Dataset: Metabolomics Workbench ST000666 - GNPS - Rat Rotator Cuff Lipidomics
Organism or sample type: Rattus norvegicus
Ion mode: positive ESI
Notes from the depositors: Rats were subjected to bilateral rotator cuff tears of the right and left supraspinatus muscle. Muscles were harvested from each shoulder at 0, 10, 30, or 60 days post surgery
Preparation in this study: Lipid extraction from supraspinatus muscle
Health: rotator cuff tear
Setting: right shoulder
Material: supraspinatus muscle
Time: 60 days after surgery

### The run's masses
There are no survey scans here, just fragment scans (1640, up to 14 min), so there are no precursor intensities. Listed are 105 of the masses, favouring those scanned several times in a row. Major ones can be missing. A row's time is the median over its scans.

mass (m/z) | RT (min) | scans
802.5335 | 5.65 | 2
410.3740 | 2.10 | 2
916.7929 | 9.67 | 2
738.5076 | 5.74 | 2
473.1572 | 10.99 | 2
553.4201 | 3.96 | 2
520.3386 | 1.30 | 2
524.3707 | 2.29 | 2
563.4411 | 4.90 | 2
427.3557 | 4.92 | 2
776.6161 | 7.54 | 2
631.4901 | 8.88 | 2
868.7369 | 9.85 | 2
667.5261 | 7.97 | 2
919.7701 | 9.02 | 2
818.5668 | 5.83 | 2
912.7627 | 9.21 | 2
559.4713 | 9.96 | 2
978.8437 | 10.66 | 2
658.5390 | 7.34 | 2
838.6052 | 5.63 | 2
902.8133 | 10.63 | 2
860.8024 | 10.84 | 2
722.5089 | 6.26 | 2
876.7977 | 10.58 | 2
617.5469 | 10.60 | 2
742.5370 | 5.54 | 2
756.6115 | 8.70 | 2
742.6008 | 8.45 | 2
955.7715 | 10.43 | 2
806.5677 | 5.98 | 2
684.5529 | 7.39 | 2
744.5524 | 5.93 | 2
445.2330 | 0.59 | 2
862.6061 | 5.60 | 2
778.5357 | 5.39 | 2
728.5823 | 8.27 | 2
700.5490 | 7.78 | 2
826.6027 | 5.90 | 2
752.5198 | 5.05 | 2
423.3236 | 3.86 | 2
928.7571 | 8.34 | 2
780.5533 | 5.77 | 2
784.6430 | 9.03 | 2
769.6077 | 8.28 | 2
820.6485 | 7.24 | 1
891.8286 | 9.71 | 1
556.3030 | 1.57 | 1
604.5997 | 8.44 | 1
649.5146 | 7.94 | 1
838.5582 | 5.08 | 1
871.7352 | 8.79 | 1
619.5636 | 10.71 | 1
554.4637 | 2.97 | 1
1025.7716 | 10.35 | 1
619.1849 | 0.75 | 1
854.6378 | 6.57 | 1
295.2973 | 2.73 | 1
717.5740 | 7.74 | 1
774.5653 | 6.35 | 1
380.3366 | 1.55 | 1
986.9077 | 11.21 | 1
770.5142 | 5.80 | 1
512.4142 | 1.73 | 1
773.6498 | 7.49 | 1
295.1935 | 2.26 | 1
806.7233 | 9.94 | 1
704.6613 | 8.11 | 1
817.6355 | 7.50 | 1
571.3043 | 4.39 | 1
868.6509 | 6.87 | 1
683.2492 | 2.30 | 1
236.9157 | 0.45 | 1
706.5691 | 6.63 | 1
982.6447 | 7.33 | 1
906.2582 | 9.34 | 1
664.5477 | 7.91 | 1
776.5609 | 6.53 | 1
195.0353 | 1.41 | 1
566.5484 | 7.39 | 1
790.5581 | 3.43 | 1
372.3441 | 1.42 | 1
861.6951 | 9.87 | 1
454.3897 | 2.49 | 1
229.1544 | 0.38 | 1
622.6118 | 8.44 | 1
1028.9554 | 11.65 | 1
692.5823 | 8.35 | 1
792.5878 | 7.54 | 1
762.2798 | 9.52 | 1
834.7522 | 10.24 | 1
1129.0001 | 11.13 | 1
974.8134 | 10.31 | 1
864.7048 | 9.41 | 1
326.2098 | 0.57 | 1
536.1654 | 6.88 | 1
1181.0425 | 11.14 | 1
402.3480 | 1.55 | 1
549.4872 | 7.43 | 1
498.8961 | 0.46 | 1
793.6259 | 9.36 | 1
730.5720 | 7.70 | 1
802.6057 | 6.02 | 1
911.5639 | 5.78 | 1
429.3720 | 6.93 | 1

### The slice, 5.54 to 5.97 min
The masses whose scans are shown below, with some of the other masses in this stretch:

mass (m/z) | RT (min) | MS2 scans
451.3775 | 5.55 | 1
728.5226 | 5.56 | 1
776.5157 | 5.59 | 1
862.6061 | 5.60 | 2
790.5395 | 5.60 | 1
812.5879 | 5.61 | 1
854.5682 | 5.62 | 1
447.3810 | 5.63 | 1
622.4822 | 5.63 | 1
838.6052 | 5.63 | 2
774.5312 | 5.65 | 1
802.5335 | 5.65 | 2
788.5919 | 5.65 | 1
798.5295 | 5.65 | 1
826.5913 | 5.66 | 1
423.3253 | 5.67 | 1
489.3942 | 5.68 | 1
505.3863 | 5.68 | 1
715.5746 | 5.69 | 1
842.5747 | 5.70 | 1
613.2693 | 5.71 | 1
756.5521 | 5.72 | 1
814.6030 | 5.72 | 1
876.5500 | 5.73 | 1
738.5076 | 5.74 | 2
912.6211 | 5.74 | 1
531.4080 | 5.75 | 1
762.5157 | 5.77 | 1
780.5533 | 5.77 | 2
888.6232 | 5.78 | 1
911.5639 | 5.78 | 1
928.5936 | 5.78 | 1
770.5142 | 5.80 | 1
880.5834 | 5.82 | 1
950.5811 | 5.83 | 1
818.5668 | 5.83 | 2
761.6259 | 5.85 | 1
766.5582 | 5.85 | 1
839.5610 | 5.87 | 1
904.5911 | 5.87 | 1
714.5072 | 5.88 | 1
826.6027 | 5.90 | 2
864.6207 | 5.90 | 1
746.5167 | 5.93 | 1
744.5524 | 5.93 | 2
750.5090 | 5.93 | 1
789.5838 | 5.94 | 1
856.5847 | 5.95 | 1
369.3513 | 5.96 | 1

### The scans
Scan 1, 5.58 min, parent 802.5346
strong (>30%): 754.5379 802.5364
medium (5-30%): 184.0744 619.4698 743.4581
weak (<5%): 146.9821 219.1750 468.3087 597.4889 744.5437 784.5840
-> Ion formula probably C46H77NO8P+.

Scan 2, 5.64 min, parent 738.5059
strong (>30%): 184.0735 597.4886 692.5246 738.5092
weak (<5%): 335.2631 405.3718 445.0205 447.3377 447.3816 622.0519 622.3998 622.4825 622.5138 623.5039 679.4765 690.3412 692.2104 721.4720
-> Ion formula probably C41H73NO8P+.

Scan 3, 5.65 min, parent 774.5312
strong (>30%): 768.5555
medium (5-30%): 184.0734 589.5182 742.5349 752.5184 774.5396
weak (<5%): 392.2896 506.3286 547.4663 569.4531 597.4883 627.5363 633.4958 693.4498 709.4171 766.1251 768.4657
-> Ion formula probably C41H77NO10P+. A better scan would help confirm this. Much of the strong signal is not assigned to this ion.

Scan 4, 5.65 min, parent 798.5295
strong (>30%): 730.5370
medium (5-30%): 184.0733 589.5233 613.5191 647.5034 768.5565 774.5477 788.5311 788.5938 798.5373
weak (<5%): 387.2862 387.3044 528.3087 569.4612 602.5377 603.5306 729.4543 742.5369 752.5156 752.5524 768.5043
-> C43H77NO10P+; most likely C43H76NO10P as [M+H]+. No structure assigned. Class: Glycerophospholipids. A better scan would help confirm this.
Peaks:
- 798.5373 = C43H77NO10P+ precursor
- 647.5034 = C36H72O7P+ (loss of C7H5NO3)
- 613.5191 = C40H69O4+ (loss of C3H8NO6P)
- 184.0733 = C5H15NO4P+

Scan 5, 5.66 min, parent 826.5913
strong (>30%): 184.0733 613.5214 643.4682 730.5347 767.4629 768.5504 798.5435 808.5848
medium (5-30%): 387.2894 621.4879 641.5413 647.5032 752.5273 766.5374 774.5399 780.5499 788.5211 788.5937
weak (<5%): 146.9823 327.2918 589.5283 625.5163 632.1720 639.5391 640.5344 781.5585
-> A weak lead: PC 38:4;O, C46H84NO9P, [M+H]+.
Peaks:
- 808.5848 = C46H83NO8P+ (loss of H2O)
- 780.5499 = C44H79NO8P+ (loss of C2H6O)
- 774.5399 = C45H77NO7P+
- 768.5504 = C43H79NO8P+ (loss of C3H6O)
- 766.5374 = C43H77NO8P+ (loss of C3H8O)
- 752.5273 = C42H75NO8P+ (loss of C4H10O)
- 730.5347 = C40H77NO8P+ (loss of C6H8O)
- 643.4682 = C36H68O7P+ (loss of C10H17NO2)
- 621.4879 = C34H70O7P+
- 613.5214 = C40H69O4+
- 387.2894 = C25H39O3+
- 184.0733 = C5H15NO4P+

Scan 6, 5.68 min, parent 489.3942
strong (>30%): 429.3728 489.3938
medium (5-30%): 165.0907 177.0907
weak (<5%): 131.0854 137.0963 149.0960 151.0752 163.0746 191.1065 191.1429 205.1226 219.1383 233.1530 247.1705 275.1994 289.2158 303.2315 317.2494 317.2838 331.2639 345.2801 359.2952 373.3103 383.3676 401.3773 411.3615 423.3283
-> The ion is C31H53O4+.
Peaks:
- 489.3938 = C31H53O4+ precursor
- 429.3728 = C29H49O2+ (loss of C2H4O2)
- 401.3773 = C28H49O+ (loss of C3H4O3)
- 191.1429 = C13H19O+
- 177.0907 = C11H13O2+
- 165.0907 = C10H13O2+
- 149.0960 = C10H13O+

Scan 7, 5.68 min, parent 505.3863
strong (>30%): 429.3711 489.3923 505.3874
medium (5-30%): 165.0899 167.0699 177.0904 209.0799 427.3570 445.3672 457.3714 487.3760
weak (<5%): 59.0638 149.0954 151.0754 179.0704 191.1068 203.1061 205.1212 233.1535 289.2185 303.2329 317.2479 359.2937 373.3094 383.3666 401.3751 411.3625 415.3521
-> Ion formula probably C31H53O5+.
Peaks:
- 505.3874 = C31H53O5+ precursor
- 487.3760 = C31H51O4+ (loss of H2O)
- 445.3672 = C29H49O3+ (loss of C2H4O2)
- 429.3711 = C29H49O2+ (loss of C2H4O3)
- 427.3570 = C29H47O2+ (loss of C2H6O3)
- 209.0799 = C11H13O4+
- 179.0704 = C10H11O3+
- 177.0904 = C11H13O2+
- 167.0699 = C9H11O3+
- 151.0754 = C9H11O2+

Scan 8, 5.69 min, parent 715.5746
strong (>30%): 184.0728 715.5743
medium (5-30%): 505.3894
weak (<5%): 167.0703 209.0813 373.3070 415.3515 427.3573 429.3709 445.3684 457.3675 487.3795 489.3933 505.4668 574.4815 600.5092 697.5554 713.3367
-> Level 3: SM 35:2;O2 | C40H79N2O6P | [M+H]+.
Peaks:
- 715.5743 = C40H80N2O6P+ precursor
- 184.0728 = C5H15NO4P+
- 167.0703 = C9H11O3+

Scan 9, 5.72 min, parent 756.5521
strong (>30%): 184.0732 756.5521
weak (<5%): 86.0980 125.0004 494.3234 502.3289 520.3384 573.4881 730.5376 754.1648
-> phosphatidylcholine; PC 34:3; C42H78NO8P; [M+H]+.
Peaks:
- 756.5521 = C42H79NO8P+ precursor
- 730.5376 = C40H77NO8P+ (loss of C2H2)
- 184.0732 = C5H15NO4P+

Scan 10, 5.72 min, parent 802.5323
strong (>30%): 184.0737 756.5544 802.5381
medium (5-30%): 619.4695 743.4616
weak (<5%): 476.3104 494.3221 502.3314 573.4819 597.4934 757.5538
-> Likely the lipid PC 38:8 (C46H76NO8P, [M+H]+). A better scan would help confirm this.
Peaks:
- 802.5381 = C46H77NO8P+ precursor
- 743.4616 = C43H68O8P+ (loss of C3H9N)
- 184.0737 = C5H15NO4P+

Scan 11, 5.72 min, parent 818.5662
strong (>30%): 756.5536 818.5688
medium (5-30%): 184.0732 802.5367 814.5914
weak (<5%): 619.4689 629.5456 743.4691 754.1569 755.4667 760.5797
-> Ion formula probably C47H81NO8P+. A better scan would help confirm this.

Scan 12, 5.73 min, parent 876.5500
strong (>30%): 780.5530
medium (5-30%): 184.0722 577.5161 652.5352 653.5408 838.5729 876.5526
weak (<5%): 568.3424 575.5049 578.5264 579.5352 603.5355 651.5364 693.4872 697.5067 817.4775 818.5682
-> Ion formula probably C50H80NNaO8P+.

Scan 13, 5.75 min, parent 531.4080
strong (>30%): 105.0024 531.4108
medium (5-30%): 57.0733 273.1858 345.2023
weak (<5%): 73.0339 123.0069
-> Ion formula probably C30H59O5S+. A better scan would help confirm this.

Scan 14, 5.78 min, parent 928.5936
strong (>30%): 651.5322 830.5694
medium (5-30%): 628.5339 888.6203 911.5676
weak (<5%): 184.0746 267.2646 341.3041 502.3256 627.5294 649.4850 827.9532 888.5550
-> The ion is C49H87NO13P+. Class: Glycerophospholipids.
Peaks:
- 911.5676 = C49H84O13P+ (loss of NH3)
- 830.5694 = C48H81NO8P+

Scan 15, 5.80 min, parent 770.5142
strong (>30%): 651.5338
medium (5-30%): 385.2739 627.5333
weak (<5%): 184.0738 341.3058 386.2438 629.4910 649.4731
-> Ion formula probably C45H73NO7P+. A better scan would help confirm this.
Peaks:
- 651.5338 = C43H71O4+ (loss of C2H2NO3P)
- 627.5333 = C41H71O4+ (loss of C4H2NO3P)

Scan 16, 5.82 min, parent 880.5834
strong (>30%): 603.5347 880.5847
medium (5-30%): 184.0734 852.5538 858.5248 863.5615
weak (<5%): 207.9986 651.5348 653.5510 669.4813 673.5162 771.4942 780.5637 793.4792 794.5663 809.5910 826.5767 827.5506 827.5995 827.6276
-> Precursor loses NH3 to 863.5615, C2H4 to 852.5538. No confident formula. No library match.

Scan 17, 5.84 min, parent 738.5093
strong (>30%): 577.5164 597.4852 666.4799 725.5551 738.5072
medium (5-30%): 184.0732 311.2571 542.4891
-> The ion is C41H73NO8P+.

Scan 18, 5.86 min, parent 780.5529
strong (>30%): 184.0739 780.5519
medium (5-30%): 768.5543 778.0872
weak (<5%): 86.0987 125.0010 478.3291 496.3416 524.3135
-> PC 36:5, C44H78NO8P, [M+H]+; phosphatidylcholine by its class-specific fragments.
Peaks:
- 780.5519 = C44H79NO8P+ precursor
- 184.0739 = C5H15NO4P+

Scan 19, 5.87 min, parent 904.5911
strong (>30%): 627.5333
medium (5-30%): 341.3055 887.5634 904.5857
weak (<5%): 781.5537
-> C47H87NO13P+; most likely C47H83O13P as [M+NH4]+. No structure assigned. Class: Glycerophospholipids.
Peaks:
- 904.5857 = C47H87NO13P+ precursor
- 887.5634 = C47H84O13P+ (loss of NH3)
- 627.5333 = C41H71O4+
- 341.3055 = C21H41O3+

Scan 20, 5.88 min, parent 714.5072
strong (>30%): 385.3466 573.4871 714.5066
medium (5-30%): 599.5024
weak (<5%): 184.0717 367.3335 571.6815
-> phosphatidylethanolamine; PE 34:3; C39H72NO8P; [M+H]+. Sum composition; the individual chains are not resolved.
Peaks:
- 714.5066 = C39H73NO8P+ precursor
- 573.4871 = C37H65O4+ (loss of C2H8NO4P)
- 385.3466 = C27H45O+

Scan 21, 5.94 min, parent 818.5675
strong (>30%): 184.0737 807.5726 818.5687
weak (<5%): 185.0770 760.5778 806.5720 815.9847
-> Ion formula probably C47H81NO8P+.

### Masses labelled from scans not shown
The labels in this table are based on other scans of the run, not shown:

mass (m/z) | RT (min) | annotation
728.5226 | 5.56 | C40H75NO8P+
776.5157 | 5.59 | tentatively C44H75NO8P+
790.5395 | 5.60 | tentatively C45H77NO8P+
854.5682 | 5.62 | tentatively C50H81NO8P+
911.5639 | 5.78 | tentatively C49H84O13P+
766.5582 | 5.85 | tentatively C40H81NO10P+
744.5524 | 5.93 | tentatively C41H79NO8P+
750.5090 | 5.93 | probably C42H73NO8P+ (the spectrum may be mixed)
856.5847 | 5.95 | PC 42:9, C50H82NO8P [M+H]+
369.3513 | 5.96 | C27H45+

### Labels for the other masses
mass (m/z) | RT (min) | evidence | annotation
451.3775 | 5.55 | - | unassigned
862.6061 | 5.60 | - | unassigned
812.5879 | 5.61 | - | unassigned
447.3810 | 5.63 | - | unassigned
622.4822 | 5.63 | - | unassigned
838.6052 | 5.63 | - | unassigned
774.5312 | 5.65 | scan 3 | tentatively C41H77NO10P+ (the spectrum may be mixed)
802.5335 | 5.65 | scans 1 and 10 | likely PC 38:8, C46H76NO8P [M+H]+
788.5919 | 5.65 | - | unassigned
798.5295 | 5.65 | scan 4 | probably C43H76NO10P [M+H]+
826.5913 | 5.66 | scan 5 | tentatively PC 38:4;O, C46H84NO9P [M+H]+
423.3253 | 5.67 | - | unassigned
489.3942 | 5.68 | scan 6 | C31H53O4+
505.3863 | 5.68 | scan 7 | tentatively C31H53O5+
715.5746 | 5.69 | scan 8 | SM 35:2;O2, C40H79N2O6P [M+H]+
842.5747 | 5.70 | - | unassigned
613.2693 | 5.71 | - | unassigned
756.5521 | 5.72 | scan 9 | PC 34:3, C42H78NO8P [M+H]+
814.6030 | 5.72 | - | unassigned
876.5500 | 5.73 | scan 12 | tentatively C50H80NNaO8P+
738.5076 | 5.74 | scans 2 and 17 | tentatively C41H73NO8P+
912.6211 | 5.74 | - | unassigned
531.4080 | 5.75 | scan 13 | tentatively C30H59O5S+
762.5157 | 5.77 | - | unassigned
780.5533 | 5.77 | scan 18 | PC 36:5, C44H78NO8P [M+H]+
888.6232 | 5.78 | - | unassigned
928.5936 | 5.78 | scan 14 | C49H87NO13P+
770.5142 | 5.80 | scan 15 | tentatively C45H73NO7P+
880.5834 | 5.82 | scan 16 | unassigned
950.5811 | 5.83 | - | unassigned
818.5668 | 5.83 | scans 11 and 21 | tentatively C47H81NO8P+
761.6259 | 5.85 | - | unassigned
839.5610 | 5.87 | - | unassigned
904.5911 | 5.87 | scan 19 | probably C47H83O13P [M+NH4]+
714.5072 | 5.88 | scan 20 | PE 34:3, C39H72NO8P [M+H]+
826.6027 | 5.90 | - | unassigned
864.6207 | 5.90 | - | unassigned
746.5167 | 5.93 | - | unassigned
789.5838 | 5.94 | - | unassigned